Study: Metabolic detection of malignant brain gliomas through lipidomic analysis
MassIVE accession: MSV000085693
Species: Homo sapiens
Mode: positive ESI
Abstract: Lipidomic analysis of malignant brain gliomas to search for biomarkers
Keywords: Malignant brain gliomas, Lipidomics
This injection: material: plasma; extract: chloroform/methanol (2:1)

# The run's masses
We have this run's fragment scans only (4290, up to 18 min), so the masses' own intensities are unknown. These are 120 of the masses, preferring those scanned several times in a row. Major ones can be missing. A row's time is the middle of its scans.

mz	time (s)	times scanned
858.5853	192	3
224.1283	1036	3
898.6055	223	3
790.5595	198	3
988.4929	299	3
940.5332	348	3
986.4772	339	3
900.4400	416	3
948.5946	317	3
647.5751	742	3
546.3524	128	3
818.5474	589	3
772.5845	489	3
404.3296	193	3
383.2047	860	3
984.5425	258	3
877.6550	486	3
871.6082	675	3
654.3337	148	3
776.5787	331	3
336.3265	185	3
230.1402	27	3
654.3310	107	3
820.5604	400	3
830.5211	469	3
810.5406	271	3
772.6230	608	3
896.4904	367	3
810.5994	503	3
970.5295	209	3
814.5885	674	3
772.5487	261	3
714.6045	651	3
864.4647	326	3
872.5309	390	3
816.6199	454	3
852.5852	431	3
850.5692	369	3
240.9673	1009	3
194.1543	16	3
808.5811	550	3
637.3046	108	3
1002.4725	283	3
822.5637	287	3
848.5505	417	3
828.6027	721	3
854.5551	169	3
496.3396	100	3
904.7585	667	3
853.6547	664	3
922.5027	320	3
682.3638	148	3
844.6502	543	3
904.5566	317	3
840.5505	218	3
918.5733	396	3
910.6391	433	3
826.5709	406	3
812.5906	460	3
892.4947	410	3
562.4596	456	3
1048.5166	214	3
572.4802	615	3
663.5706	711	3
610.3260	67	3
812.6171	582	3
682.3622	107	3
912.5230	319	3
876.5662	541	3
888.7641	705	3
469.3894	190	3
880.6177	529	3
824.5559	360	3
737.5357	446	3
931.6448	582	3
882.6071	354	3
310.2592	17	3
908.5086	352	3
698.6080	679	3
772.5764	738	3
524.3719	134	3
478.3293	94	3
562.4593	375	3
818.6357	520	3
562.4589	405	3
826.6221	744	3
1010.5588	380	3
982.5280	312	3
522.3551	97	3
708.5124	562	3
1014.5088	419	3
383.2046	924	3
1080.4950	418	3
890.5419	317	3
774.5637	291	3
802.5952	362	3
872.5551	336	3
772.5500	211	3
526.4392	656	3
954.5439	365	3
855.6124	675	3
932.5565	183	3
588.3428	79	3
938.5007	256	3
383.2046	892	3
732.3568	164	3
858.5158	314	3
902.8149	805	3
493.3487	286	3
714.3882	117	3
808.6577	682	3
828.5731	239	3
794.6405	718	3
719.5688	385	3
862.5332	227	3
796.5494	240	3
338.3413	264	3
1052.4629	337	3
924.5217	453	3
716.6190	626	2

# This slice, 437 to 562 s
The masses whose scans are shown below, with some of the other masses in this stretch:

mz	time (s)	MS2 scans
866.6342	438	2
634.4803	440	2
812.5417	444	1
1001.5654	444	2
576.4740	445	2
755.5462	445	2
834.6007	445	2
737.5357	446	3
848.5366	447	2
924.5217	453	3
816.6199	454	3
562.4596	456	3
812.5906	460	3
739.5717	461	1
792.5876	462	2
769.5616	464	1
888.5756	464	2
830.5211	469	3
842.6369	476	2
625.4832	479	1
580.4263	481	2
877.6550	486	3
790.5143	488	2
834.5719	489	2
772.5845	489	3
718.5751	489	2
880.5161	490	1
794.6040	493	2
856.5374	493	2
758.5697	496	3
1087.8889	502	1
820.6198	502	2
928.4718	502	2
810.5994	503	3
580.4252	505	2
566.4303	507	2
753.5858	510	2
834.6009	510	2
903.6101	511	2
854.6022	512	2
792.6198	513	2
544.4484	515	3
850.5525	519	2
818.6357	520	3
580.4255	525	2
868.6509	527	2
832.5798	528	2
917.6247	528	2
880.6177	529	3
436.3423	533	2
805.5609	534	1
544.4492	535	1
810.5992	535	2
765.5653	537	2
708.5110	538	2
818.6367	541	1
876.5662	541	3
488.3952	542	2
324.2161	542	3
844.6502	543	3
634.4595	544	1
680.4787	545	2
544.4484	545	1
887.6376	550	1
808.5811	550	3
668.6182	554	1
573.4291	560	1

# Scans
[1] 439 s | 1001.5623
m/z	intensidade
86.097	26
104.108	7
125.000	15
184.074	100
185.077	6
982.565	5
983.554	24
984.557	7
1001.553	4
Mass differences fit H2O to 983.554. By mass alone: 104.108 C5H14NO+, 86.097 C5H12N+.

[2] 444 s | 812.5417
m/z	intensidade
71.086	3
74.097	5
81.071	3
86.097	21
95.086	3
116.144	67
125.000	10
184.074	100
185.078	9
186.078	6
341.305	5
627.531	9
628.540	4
The ion is C44H79NO10P+.
Peaks:
- 74.097: C4H12N+
- 86.097: C5H12N+
- 116.144: C7H18N+
- 125.000: C2H6O4P+
- 341.305: C21H41O3+

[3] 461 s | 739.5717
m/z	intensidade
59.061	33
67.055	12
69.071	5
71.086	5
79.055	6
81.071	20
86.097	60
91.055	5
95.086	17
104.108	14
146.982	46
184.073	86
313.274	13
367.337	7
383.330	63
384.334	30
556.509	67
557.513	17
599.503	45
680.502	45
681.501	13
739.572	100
The ion is C40H81N2NaO6P+.
Peaks:
- 59.061: C2H7N2+
- 67.055: C5H7+
- 69.071: C5H9+
- 71.086: C5H11+
- 79.055: C6H7+
- 81.071: C6H9+
- 86.097: C5H12N+
- 91.055: C7H7+
- 95.086: C7H11+
- 104.108: C5H14NO+
- 680.502: C37H72NNaO6P+ (loss of C3H9N)
- 681.501: C36H71N2NaO6P+ (loss of C4H10)
- 739.572: C40H81N2NaO6P+ precursor

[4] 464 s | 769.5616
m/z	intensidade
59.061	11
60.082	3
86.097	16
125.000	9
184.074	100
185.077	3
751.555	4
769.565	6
By mass alone: 86.097 C5H12N+, 59.061 C2H7N2+.

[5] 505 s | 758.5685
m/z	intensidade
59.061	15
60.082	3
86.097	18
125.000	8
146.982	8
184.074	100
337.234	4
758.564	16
Lipid PC 34:2 (C42H80NO8P, [M+H]+); chains and positions are not fixed.
Peaks:
- 86.097: C5H12N+
- 125.000: C2H6O4P+
- 758.564: C42H81NO8P+ precursor

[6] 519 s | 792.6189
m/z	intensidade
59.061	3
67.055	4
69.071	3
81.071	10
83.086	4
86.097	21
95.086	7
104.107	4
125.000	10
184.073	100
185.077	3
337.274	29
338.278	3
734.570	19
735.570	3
By mass alone: 95.086 C7H11+, 86.097 C5H12N+, 81.071 C6H9+.

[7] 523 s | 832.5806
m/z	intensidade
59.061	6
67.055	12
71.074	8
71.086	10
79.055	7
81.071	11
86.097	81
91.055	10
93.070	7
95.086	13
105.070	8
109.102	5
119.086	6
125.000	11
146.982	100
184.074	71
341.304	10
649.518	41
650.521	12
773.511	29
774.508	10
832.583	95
Ion formula probably C46H84NNaO8P+.
Peaks:
- 67.055: C5H7+
- 71.086: C5H11+
- 79.055: C6H7+
- 81.071: C6H9+
- 86.097: C5H12N+
- 91.055: C7H7+
- 93.070: C7H9+
- 95.086: C7H11+
- 105.070: C8H9+
- 109.102: C8H13+
- 119.086: C9H11+
- 146.982: C2H5NaO4P+
- 341.304: C21H41O3+
- 773.511: C43H75NaO8P+ (loss of C3H9N)
- 774.508: C42H74NNaO8P+ (loss of C4H10)
- 832.583: C46H84NNaO8P+ precursor

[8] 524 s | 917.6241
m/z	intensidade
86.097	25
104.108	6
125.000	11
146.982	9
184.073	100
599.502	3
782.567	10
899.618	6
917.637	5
C48H90N2O12P+; most likely C48H89N2O12P as [M+H]+. No structure assigned. Likely class: Glycerophospholipids.
Peaks:
- 86.097: C5H12N+
- 104.108: C5H14NO+
- 125.000: C2H6O4P+
- 899.618: C48H88N2O11P+ (loss of H2O)
- 917.637: C48H90N2O12P+ precursor
Possible structures for C48H89N2O12P [M+H]+ (probability):
- CCCCCC(O)C=CC1C(O)CC(O)C1CC(=O)CCCCC(=O)OC(COC(=O)CCCCCCCCCC=CCCCCCCCCN)COP(=O)([O-])OCC[N+](C)(C)C (in silico) 10%
- not listed 90%

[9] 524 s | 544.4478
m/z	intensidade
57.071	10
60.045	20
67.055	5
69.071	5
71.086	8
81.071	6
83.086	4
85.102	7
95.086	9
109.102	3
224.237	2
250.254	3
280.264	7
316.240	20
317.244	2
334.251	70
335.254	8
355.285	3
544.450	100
Formula candidates: C33H58N3O3+ 0.62. Top candidate: [M+H]+ of C33H57N3O3. If C33H58N3O3+: fragments: 334.251 C19H32N3O2+, 316.240 C19H30N3O+, 280.264 C18H34NO+, 109.102 C8H13+, 95.086 C7H11+, 85.102 C6H13+, 83.086 C6H11+, 81.071 C6H9+, 71.086 C5H11+, 69.071 C5H9+, 67.055 C5H7+, 60.045 C2H6NO+, 57.071 C4H9+.

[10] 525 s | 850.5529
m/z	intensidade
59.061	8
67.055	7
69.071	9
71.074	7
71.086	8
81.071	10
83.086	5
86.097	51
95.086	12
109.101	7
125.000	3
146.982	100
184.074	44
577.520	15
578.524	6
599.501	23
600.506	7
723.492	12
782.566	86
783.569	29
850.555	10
By mass alone: 109.101 C8H13+, 95.086 C7H11+, 86.097 C5H12N+, 83.086 C6H11+, 81.071 C6H9+, 71.086 C5H11+, 69.071 C5H9+, 67.055 C5H7+, 59.061 C2H7N2+.

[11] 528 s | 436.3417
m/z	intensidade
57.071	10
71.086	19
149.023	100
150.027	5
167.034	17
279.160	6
C26H46NO4+; most likely C26H42O4 as [M+NH4]+. No structure assigned. Likely class: Benzene and substituted derivatives.
Peaks:
- 57.071: C4H9+
- 71.086: C5H11+
- 149.023: C8H5O3+
- 167.034: C8H7O4+
- 279.160: C16H23O4+
Possible structures for C26H42O4 [M+NH4]+ (probability):
- Dinonyl phthalate, CCCCCCCCCOC(=O)c1ccccc1C(=O)OCCCCCCCCC 11%
- Octyl decyl phthalate, CCCCCCCCCCOC(=O)c1ccccc1C(=O)OCCCCCCCC 5%
- 1-O-heptyl 2-O-undecyl benzene-1,2-dicarboxylate, CCCCCCCCCCCOC(=O)c1ccccc1C(=O)OCCCCCCC 4%
- bis(2-ethylheptyl) benzene-1,2-dicarboxylate, CCCCCC(CC)COC(=O)c1ccccc1C(=O)OCC(CC)CCCCC 3%
- not listed 77%

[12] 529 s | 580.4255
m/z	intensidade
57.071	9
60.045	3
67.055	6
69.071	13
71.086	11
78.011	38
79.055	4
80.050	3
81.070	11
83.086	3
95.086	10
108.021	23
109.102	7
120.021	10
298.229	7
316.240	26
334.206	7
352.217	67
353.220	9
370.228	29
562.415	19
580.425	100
By mass alone: 109.102 C8H13+, 95.086 C7H11+, 81.070 C6H9+, 79.055 C6H7+, 71.086 C5H11+, 69.071 C5H9+, 67.055 C5H7+, 60.045 C2H6NO+, 57.071 C4H9+.

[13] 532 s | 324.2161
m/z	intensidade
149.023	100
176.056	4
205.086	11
[M+NH4]+ of C18H26O4; a weak lead is 2-O-(3-methylbutyl) 1-O-pentyl benzene-1,2-dicarboxylate, CCCCCOC(=O)c1ccccc1C(=O)OCCC(C)C or something close to it. Likely class: Benzene and substituted derivatives.
Peaks:
- 149.023: C8H5O3+

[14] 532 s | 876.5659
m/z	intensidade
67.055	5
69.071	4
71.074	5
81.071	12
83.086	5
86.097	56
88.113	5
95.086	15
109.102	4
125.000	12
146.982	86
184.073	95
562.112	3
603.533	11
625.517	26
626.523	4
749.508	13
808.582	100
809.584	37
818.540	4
By mass alone: 95.086 C7H11+, 86.097 C5H12N+, 83.086 C6H11+, 81.071 C6H9+.

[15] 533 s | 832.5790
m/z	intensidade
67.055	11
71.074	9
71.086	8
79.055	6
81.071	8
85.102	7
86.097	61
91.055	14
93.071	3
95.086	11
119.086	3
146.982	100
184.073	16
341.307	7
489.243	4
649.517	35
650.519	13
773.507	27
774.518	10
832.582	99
C46H84NNaO8P+; most likely C46H84NO8P as [M+Na]+. No structure assigned. Likely class: Glycerophospholipids.
Peaks:
- 67.055: C5H7+
- 71.086: C5H11+
- 79.055: C6H7+
- 81.071: C6H9+
- 85.102: C6H13+
- 86.097: C5H12N+
- 91.055: C7H7+
- 95.086: C7H11+
- 146.982: C2H5NaO4P+
- 341.307: C21H41O3+
- 832.582: C46H84NNaO8P+ precursor

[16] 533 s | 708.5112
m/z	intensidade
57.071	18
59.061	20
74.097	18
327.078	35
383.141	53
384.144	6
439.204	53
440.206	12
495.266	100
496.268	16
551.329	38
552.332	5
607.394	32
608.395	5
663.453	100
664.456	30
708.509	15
Mass differences fit C2H7N to 663.453. By mass alone: 74.097 C4H12N+, 59.061 C2H7N2+, 57.071 C4H9+.

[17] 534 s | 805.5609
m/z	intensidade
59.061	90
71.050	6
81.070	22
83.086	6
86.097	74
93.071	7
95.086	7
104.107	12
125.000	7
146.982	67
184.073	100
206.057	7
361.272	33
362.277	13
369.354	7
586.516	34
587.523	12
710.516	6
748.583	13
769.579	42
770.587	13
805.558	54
By mass alone: 104.107 C5H14NO+, 95.086 C7H11+, 93.071 C7H9+, 86.097 C5H12N+, 83.086 C6H11+, 81.070 C6H9+, 71.050 C4H7O+, 59.061 C2H7N2+.

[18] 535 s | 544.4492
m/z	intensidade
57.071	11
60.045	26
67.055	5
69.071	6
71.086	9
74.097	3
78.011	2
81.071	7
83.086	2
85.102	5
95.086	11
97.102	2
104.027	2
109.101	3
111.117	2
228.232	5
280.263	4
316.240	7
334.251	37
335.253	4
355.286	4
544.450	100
Formula candidates: C31H63NO4P+ 0.79. Top candidate: [M+H]+ of C31H62NO4P. If C31H63NO4P+: fragment formulas: 334.251 C17H37NO3P+, 280.263 C18H34NO+, 228.232 C14H30NO+, 111.117 C8H15+, 109.101 C8H13+, 97.102 C7H13+, 95.086 C7H11+, 85.102 C6H13+, 83.086 C6H11+, 81.071 C6H9+, 74.097 C4H12N+, 71.086 C5H11+, 69.071 C5H9+, 67.055 C5H7+, 60.045 C2H6NO+, 57.071 C4H9+.

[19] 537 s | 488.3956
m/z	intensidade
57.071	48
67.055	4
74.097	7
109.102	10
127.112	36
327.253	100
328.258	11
Ion formula probably C27H54NO6+.
Peaks:
- 57.071: C4H9+
- 67.055: C5H7+
- 109.102: C8H13+
- 127.112: C8H15O+
- 327.253: C19H35O4+

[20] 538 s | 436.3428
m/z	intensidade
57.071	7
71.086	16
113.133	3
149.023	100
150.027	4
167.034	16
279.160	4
C26H46NO4+; most likely C26H42O4 as [M+NH4]+. No structure assigned.
Peaks:
- 57.071: C4H9+
- 71.086: C5H11+
- 149.023: C8H5O3+
- 167.034: C8H7O4+
Possible structures for C26H42O4 [M+NH4]+ (probability):
- Dinonyl phthalate, CCCCCCCCCOC(=O)c1ccccc1C(=O)OCCCCCCCCC 11%
- Octyl decyl phthalate, CCCCCCCCCCOC(=O)c1ccccc1C(=O)OCCCCCCCC 5%
- 1-O-heptyl 2-O-undecyl benzene-1,2-dicarboxylate, CCCCCCCCCCCOC(=O)c1ccccc1C(=O)OCCCCCCC 4%
- bis(2-ethylheptyl) benzene-1,2-dicarboxylate, CCCCCC(CC)COC(=O)c1ccccc1C(=O)OCC(CC)CCCCC 3%
- not listed 77%

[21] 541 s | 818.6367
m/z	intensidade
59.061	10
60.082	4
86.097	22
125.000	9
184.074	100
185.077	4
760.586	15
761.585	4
By mass alone: 86.097 C5H12N+, 59.061 C2H7N2+.

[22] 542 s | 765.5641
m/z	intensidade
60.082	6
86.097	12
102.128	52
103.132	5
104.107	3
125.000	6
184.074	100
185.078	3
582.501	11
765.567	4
By mass alone: 102.128 C6H16N+, 86.097 C5H12N+, 60.082 C3H10N+.

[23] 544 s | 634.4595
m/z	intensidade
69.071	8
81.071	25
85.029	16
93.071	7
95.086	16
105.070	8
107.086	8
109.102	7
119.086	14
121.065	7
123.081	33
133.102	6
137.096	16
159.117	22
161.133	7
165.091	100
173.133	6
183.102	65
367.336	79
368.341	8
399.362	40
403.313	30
By mass alone: 173.133 C13H17+, 161.133 C12H17+, 159.117 C12H15+, 133.102 C10H13+, 119.086 C9H11+, 109.102 C8H13+, 107.086 C8H11+, 105.070 C8H9+, 95.086 C7H11+, 93.071 C7H9+, 85.029 C4H5O2+, 81.071 C6H9+, 69.071 C5H9+. Formula candidates: C37H65NO5P+ 0.20.

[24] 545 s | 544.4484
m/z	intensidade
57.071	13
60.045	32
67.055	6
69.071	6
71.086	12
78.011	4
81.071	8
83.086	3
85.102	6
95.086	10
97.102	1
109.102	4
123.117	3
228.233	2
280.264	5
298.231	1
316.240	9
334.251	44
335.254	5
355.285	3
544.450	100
Formula candidates: C31H63NO4P+ 0.77. Top candidate: [M+H]+ of C31H62NO4P. If C31H63NO4P+: peaks explained: 334.251 C17H37NO3P+, 280.264 C18H34NO+, 228.233 C14H30NO+, 123.117 C9H15+, 109.102 C8H13+, 95.086 C7H11+, 85.102 C6H13+, 83.086 C6H11+, 81.071 C6H9+, 71.086 C5H11+, 69.071 C5H9+, 67.055 C5H7+, 60.045 C2H6NO+, 57.071 C4H9+.

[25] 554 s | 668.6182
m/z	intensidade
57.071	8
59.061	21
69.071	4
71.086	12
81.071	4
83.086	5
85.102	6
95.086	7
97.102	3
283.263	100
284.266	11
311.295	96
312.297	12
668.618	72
Ion formula probably C41H82NO5+.
Peaks:
- 57.071: C4H9+
- 71.086: C5H11+
- 83.086: C6H11+
- 85.102: C6H13+
- 95.086: C7H11+
- 283.263: C18H35O2+
- 311.295: C20H39O2+
- 668.618: C41H82NO5+ precursor

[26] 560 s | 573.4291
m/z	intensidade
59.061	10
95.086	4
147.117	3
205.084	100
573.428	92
Ion formula probably C37H58NaO3+.
Peaks:
- 95.086: C7H11+
- 205.084: C10H14NaO3+
- 573.428: C37H58NaO3+ precursor

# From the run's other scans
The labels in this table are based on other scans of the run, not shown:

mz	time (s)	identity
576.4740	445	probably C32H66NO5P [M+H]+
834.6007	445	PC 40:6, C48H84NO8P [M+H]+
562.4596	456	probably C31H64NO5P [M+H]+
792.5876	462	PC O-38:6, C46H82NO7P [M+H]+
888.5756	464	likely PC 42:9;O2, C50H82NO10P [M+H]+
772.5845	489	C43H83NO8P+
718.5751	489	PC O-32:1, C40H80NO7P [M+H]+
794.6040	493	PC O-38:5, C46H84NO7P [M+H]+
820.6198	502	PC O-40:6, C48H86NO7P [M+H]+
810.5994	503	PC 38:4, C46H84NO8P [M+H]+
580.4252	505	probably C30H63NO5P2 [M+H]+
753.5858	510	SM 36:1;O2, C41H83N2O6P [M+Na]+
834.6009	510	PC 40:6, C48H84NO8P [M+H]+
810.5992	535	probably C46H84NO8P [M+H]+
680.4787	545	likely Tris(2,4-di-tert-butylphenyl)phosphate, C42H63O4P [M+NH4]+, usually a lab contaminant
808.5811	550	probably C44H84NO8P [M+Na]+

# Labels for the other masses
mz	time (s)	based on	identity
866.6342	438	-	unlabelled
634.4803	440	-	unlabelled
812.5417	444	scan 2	C44H79NO10P+
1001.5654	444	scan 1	unlabelled
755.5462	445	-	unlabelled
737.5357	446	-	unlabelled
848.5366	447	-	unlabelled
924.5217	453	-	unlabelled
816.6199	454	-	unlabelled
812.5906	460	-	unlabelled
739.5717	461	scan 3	C40H81N2NaO6P+
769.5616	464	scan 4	unlabelled
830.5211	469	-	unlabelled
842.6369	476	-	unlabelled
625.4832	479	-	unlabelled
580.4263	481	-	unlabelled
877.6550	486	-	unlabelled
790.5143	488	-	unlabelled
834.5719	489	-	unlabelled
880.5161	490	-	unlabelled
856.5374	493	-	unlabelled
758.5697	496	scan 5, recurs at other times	PC 34:2, C42H80NO8P [M+H]+ (perhaps background, or a peak's tail)
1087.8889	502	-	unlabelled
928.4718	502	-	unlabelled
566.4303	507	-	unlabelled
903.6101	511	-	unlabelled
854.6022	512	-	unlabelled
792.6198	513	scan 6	unlabelled
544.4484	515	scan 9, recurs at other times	unlabelled (perhaps background, or a peak's tail)
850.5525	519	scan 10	unlabelled
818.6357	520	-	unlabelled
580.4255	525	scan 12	unlabelled
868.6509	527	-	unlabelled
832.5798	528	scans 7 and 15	probably C46H84NO8P [M+Na]+
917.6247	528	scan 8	probably C48H89N2O12P [M+H]+
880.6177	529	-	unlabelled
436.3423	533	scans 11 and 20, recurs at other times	probably C26H42O4 [M+NH4]+ (perhaps background, or a peak's tail)
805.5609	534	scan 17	unlabelled
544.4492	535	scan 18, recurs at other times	unlabelled (perhaps background, or a peak's tail)
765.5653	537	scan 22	unlabelled
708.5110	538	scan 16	unlabelled
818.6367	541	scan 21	unlabelled
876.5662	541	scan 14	unlabelled
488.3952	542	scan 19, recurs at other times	tentatively C27H54NO6+ (perhaps background, or a peak's tail)
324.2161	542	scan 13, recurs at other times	tentatively 2-O-(3-methylbutyl) 1-O-pentyl benzene-1,2-dicarboxylate or an isomer, C18H26O4 [M+NH4]+, usually a lab contaminant (perhaps background, or a peak's tail)
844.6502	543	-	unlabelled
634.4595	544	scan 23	unlabelled
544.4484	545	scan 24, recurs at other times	unlabelled (perhaps background, or a peak's tail)
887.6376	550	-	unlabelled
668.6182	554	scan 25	tentatively C41H82NO5+
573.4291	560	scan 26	tentatively C37H58NaO3+